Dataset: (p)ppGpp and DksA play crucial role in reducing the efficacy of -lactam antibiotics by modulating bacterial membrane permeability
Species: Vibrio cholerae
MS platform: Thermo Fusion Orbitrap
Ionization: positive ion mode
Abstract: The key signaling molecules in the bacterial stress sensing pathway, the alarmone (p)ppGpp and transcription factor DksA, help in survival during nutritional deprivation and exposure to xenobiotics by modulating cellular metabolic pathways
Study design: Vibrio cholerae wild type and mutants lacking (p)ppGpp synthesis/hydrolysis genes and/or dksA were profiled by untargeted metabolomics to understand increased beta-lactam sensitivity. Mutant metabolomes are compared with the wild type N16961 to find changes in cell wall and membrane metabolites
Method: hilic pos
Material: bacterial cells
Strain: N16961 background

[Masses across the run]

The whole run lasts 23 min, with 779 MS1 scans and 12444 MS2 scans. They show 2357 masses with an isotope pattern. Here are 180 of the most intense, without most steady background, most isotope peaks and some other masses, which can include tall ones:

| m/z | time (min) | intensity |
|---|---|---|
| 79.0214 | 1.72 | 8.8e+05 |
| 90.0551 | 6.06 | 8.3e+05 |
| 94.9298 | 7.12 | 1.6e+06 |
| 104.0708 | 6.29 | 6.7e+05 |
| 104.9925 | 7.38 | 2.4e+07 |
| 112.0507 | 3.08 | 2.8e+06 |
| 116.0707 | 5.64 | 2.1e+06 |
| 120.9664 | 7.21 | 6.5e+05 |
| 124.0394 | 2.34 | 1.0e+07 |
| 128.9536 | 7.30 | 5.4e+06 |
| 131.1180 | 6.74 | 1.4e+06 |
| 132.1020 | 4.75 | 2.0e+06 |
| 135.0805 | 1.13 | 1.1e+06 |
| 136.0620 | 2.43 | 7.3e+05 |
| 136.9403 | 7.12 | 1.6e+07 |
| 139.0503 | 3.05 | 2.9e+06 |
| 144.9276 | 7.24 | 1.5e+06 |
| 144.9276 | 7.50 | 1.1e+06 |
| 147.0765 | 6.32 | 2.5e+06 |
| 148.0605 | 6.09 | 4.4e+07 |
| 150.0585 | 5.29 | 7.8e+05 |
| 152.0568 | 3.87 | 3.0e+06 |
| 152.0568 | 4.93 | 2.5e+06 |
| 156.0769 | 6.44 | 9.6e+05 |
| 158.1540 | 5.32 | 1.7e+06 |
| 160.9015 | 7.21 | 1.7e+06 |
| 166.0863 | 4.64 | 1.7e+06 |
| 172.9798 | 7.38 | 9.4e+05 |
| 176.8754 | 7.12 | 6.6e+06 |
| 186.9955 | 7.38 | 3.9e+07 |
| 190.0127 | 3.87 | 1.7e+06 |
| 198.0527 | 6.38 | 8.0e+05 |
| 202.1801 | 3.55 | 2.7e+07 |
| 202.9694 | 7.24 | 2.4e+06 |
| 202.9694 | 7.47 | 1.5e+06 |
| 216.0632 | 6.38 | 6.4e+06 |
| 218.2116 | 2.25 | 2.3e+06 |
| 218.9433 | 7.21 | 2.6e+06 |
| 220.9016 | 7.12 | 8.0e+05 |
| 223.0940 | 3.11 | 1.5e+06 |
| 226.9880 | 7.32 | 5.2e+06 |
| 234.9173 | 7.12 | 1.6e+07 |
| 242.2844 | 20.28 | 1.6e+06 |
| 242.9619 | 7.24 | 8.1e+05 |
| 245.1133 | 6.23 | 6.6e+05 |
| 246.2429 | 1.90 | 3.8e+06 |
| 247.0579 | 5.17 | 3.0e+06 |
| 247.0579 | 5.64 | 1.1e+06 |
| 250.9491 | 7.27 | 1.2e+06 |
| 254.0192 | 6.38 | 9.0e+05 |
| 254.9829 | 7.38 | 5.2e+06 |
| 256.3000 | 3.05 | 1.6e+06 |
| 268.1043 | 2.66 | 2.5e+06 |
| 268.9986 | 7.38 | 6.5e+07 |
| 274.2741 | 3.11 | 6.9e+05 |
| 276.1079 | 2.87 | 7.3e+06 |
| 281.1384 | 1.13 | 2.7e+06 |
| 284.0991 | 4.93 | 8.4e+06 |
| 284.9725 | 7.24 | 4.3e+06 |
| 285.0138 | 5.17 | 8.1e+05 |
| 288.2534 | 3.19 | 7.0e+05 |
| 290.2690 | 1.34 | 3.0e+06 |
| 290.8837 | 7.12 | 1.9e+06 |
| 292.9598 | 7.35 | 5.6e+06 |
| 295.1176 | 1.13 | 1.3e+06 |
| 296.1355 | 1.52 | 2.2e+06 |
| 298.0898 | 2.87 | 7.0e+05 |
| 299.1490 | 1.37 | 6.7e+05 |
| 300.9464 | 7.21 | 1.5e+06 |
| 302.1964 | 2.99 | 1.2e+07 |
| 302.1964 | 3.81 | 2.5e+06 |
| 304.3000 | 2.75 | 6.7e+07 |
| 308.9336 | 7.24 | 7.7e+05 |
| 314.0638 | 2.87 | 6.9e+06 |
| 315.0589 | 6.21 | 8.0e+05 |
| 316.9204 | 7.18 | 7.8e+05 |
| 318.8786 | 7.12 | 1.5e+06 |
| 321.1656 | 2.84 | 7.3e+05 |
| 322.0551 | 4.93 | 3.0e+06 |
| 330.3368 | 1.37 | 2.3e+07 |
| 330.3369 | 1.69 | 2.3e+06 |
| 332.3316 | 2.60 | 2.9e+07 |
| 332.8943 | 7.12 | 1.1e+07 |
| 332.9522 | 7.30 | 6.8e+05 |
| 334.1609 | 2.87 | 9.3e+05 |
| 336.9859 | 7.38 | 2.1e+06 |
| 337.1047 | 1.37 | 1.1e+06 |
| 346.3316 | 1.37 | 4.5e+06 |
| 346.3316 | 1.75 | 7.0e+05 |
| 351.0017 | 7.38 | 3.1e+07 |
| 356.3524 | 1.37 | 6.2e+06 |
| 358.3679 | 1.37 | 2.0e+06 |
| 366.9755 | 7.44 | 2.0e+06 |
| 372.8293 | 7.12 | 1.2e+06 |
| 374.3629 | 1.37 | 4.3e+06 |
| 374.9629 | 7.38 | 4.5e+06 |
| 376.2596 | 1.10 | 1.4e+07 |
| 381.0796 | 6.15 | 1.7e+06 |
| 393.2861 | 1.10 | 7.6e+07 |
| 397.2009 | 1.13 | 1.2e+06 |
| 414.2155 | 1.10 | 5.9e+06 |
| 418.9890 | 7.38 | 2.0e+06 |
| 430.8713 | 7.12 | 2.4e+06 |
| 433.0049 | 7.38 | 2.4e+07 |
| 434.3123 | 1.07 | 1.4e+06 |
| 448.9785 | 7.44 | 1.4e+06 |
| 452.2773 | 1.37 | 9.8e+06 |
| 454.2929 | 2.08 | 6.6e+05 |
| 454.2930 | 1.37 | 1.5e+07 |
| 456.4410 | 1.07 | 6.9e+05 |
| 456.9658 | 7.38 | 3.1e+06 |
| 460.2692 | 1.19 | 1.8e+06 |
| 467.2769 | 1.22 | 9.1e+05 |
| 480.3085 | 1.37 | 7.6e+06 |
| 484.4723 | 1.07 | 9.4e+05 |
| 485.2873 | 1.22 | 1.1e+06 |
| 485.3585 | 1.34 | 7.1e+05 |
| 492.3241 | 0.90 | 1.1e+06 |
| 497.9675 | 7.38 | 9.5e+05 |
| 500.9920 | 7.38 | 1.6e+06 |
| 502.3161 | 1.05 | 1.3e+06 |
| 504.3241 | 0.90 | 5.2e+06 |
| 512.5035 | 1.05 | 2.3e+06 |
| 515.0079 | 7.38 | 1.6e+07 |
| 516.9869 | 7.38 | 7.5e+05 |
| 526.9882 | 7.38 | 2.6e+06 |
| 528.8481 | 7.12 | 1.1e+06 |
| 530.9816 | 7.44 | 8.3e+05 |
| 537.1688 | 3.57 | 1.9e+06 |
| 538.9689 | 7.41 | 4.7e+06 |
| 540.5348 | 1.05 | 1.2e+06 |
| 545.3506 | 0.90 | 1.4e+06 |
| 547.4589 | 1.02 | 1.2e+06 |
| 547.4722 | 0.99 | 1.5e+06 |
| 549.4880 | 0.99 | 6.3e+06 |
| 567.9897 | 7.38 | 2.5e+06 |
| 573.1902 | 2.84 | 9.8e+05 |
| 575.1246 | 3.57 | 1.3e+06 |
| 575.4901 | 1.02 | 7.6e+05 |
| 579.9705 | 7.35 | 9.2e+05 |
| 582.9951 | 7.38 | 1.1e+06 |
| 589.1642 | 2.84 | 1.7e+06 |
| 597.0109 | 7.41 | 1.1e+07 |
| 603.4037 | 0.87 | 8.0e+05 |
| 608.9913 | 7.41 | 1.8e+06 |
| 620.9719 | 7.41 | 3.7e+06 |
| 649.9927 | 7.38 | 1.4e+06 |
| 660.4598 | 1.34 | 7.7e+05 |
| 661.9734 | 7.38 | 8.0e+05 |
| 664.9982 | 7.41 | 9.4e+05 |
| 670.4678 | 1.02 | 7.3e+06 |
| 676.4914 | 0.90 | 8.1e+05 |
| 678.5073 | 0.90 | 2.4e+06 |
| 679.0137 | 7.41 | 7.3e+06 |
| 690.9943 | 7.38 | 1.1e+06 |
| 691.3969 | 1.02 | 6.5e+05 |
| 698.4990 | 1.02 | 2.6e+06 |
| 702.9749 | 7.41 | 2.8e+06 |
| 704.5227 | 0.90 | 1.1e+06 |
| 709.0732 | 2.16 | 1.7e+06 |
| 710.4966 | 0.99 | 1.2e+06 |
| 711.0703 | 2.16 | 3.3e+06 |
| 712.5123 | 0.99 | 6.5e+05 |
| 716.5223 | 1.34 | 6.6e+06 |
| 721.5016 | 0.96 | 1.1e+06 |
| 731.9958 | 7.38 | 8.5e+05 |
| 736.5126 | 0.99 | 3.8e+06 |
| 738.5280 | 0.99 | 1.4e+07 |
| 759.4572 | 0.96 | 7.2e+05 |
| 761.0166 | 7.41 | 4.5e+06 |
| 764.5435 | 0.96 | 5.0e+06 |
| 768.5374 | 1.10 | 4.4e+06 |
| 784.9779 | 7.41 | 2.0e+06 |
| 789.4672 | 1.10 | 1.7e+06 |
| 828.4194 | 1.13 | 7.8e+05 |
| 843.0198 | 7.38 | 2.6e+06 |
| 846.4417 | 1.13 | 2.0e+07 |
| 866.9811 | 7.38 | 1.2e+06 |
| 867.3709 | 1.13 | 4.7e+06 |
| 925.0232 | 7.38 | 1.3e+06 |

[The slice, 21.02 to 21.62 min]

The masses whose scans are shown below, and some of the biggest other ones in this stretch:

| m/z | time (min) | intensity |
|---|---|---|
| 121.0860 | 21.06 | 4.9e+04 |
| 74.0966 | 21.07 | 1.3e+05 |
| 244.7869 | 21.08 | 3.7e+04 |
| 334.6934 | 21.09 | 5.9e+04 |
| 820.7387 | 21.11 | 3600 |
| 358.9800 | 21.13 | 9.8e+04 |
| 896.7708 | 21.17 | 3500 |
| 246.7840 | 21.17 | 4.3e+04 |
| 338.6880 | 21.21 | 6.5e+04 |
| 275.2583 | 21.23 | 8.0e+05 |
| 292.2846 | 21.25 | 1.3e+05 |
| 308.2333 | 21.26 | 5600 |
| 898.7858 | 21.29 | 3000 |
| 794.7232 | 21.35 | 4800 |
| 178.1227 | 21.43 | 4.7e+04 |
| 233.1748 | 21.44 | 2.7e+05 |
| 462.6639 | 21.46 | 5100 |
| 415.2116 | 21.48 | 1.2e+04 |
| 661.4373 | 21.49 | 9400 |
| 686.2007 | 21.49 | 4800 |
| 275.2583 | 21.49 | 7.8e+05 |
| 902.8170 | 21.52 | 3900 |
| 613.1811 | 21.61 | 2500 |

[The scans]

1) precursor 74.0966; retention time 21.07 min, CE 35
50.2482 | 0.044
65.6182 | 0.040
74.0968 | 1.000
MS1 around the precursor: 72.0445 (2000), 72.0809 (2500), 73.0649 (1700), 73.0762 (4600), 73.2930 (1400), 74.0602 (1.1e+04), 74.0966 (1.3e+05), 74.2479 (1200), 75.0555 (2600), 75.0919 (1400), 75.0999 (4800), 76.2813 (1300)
Best ion formula, uncertain: C4H12N+. This scan alone may not settle the call.

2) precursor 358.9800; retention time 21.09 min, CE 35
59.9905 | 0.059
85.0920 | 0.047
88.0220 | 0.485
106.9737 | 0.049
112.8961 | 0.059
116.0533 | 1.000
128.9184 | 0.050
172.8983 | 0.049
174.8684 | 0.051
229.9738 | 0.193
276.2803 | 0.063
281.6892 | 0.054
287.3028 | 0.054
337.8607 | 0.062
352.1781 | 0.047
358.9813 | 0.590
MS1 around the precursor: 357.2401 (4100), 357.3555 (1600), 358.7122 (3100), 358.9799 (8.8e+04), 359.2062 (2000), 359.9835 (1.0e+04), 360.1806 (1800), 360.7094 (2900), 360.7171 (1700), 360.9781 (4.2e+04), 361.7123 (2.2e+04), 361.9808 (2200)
Reads as aluminium adduct ion (AlC15H8O7S+). Estimated probability 0.62.

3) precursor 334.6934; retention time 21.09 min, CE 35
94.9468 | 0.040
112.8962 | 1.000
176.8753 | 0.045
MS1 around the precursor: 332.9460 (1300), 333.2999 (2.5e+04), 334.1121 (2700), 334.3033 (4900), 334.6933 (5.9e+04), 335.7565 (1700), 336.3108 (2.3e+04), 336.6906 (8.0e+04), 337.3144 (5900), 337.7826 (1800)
Reads as inorganic or metal-containing ion. Estimated probability 0.65.

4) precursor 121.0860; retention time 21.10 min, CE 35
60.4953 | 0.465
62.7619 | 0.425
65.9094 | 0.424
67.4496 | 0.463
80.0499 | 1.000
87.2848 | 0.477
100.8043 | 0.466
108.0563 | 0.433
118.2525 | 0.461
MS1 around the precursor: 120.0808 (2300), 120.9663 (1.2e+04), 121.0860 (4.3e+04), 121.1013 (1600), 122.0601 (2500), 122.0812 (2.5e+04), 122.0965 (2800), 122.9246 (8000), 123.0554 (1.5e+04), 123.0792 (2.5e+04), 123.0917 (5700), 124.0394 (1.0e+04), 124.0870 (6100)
Best ion formula, uncertain: C5H13O3+. Much of the strong signal is not assigned to this ion.

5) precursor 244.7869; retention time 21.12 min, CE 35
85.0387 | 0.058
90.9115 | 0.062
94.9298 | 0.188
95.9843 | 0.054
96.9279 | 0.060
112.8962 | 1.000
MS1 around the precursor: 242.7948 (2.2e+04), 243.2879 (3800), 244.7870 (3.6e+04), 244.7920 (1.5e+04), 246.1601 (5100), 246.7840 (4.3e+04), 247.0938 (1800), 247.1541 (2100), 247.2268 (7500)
Reads as inorganic or metal-containing ion. This scan alone may not settle the call. Estimated probability 0.78.

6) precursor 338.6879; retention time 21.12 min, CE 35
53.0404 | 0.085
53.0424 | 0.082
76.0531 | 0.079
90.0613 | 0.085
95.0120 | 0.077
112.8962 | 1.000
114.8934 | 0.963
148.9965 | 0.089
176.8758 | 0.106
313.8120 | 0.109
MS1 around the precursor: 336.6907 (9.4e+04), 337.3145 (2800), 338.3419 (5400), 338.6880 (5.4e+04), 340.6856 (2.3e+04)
Reads as inorganic or metal-containing ion. This scan alone may not settle the call. Estimated probability 0.78.

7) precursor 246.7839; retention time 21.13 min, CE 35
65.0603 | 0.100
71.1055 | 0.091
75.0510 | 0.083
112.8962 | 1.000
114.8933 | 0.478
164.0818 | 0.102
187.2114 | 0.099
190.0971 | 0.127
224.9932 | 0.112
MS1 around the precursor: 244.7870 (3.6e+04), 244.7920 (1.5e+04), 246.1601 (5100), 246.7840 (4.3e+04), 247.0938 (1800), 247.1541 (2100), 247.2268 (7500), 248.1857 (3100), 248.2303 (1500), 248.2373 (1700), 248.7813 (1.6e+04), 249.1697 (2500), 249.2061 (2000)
Reads as inorganic or metal-containing ion. This scan alone may not settle the call. Estimated probability 0.78.

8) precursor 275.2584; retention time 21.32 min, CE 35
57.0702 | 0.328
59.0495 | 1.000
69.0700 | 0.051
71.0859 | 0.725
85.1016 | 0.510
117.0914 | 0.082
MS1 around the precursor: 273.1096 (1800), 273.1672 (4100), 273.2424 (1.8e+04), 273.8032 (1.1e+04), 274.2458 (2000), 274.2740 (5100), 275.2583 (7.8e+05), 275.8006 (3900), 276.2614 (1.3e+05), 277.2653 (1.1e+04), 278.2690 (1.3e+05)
Likely formula C16H34O3 ([M+H]+, ion C16H35O3+). Estimated probability 0.99.
Structure candidates for C16H34O3 [M+H]+, most likely first: 11% 1-(1-decoxypropan-2-yloxy)propan-2-ol, CCCCCCCCCCOCC(C)OCC(C)O | 8% CC(C)CCCC(C)CCOCC(C)OCC(C)O (in silico) | 81% something else
Annotated peaks: 57.0702: C4H9+ | 59.0495: C3H7O+ | 69.0700: C5H9+ | 71.0859: C5H11+ | 85.1016: C6H13+ | 117.0914: C6H13O2+

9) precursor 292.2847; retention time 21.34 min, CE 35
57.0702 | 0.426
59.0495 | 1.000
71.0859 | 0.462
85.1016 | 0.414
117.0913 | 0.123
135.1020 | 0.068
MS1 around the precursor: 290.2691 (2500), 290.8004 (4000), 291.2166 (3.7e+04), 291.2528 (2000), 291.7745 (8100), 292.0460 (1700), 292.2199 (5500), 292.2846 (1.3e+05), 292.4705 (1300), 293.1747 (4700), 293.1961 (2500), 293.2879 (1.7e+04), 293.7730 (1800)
Likely formula C16H34O3 ([M+NH4]+, ion C16H38NO3+). Estimated probability 0.95.
Annotated peaks: 57.0702: C4H9+ | 59.0495: C3H7O+ | 71.0859: C5H11+ | 85.1016: C6H13+ | 117.0913: C6H13O2+ | 135.1020: C6H15O3+

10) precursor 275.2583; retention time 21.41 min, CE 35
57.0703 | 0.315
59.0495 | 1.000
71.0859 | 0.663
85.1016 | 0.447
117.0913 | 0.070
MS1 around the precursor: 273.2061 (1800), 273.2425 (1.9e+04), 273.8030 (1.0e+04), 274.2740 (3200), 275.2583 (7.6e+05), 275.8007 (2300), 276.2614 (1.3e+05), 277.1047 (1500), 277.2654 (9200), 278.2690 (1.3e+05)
Likely formula C16H34O3 ([M+H]+, ion C16H35O3+). Estimated probability 0.99.
Structure candidates for C16H34O3 [M+H]+, most likely first: 11% 1-(1-decoxypropan-2-yloxy)propan-2-ol, CCCCCCCCCCOCC(C)OCC(C)O | 8% CC(C)CCCC(C)CCOCC(C)OCC(C)O (in silico) | 81% something else
Annotated peaks: 57.0703: C4H9+ | 59.0495: C3H7O+ | 71.0859: C5H11+ | 85.1016: C6H13+ | 117.0913: C6H13O2+

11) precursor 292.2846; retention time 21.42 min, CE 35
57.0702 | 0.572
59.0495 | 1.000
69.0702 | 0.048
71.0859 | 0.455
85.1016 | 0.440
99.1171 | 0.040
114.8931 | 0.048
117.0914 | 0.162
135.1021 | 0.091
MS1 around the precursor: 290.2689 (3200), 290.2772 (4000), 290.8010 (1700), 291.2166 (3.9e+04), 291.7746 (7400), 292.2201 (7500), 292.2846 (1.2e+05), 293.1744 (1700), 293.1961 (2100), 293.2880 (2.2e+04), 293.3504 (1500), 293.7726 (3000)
Likely formula C16H34O3 ([M+NH4]+, ion C16H38NO3+). Estimated probability 0.95.
Annotated peaks: 57.0702: C4H9+ | 59.0495: C3H7O+ | 69.0702: C5H9+ | 71.0859: C5H11+ | 85.1016: C6H13+ | 99.1171: C7H15+ | 117.0914: C6H13O2+ | 135.1021: C6H15O3+

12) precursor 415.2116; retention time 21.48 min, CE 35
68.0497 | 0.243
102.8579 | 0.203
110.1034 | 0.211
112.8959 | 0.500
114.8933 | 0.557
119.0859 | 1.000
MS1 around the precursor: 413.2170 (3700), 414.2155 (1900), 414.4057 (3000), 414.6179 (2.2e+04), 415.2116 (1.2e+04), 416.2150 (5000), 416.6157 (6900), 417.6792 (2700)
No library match. Formula: undetermined. The spectrum may be mixed.

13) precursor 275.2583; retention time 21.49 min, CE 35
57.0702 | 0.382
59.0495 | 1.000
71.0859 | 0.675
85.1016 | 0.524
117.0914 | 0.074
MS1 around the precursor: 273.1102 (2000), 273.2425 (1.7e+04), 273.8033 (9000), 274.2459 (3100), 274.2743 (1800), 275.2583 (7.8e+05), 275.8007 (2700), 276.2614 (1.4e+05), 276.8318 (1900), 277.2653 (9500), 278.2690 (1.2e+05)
Likely formula C16H34O3 ([M+H]+, ion C16H35O3+). Estimated probability 0.99.
Structure candidates for C16H34O3 [M+H]+, most likely first: 11% 1-(1-decoxypropan-2-yloxy)propan-2-ol, CCCCCCCCCCOCC(C)OCC(C)O | 8% CC(C)CCCC(C)CCOCC(C)OCC(C)O (in silico) | 81% something else
Annotated peaks: 57.0702: C4H9+ | 59.0495: C3H7O+ | 71.0859: C5H11+ | 85.1016: C6H13+ | 117.0914: C6H13O2+

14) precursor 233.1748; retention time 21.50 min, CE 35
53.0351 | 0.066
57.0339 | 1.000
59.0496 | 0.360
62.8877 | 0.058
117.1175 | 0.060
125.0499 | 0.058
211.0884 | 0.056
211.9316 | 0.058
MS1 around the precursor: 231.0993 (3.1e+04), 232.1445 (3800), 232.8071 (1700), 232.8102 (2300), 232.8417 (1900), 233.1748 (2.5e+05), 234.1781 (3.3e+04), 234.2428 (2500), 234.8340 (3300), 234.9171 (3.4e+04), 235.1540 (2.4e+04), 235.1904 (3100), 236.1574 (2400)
The ion is C12H25O4+. Estimated probability 0.91.
Annotated peaks: 57.0339: C3H5O+ | 59.0496: C3H7O+

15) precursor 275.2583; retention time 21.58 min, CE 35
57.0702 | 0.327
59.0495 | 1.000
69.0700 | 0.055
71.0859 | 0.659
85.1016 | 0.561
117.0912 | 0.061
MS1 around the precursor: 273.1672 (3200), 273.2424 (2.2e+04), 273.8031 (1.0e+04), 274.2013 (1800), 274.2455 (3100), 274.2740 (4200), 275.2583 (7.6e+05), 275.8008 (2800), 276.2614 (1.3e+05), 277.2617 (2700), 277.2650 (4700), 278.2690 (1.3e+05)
Likely formula C16H34O3 ([M+H]+, ion C16H35O3+). Estimated probability 0.99.
Structure candidates for C16H34O3 [M+H]+, most likely first: 11% 1-(1-decoxypropan-2-yloxy)propan-2-ol, CCCCCCCCCCOCC(C)OCC(C)O | 8% CC(C)CCCC(C)CCOCC(C)OCC(C)O (in silico) | 81% something else
Annotated peaks: 57.0702: C4H9+ | 59.0495: C3H7O+ | 69.0700: C5H9+ | 71.0859: C5H11+ | 85.1016: C6H13+ | 117.0912: C6H13O2+

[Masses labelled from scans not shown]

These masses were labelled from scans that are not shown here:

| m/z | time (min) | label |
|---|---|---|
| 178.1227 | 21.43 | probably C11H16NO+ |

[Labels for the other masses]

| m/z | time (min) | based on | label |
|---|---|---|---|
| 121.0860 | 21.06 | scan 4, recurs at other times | tentatively C5H13O3+ (the spectrum may be mixed) (perhaps background, or a peak's tail) |
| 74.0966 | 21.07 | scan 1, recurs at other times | tentatively C4H12N+ (perhaps background, or a peak's tail) |
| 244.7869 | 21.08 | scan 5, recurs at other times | probably an inorganic or metal-containing ion (perhaps background, or a peak's tail) |
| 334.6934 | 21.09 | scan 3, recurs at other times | probably an inorganic or metal-containing ion (perhaps background, or a peak's tail) |
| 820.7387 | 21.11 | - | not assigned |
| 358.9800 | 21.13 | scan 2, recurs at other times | probably an aluminium adduct ion (perhaps background, or a peak's tail) |
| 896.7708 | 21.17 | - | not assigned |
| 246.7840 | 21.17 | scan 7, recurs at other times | probably an inorganic or metal-containing ion (perhaps background, or a peak's tail) |
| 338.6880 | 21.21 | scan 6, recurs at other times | probably an inorganic or metal-containing ion (perhaps background, or a peak's tail) |
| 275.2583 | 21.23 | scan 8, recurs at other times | probably C16H34O3 [M+H]+ (perhaps background, or a peak's tail) |
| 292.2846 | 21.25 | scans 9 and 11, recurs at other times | probably C16H34O3 [M+NH4]+ (perhaps background, or a peak's tail) |
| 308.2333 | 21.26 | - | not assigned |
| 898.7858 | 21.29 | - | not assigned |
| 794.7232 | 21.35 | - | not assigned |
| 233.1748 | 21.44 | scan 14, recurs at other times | C12H25O4+ (perhaps background, or a peak's tail) |
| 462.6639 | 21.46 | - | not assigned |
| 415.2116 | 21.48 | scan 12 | not assigned |
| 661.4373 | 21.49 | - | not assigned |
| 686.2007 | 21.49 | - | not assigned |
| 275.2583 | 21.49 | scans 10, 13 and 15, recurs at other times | probably C16H34O3 [M+H]+ (perhaps background, or a peak's tail) |
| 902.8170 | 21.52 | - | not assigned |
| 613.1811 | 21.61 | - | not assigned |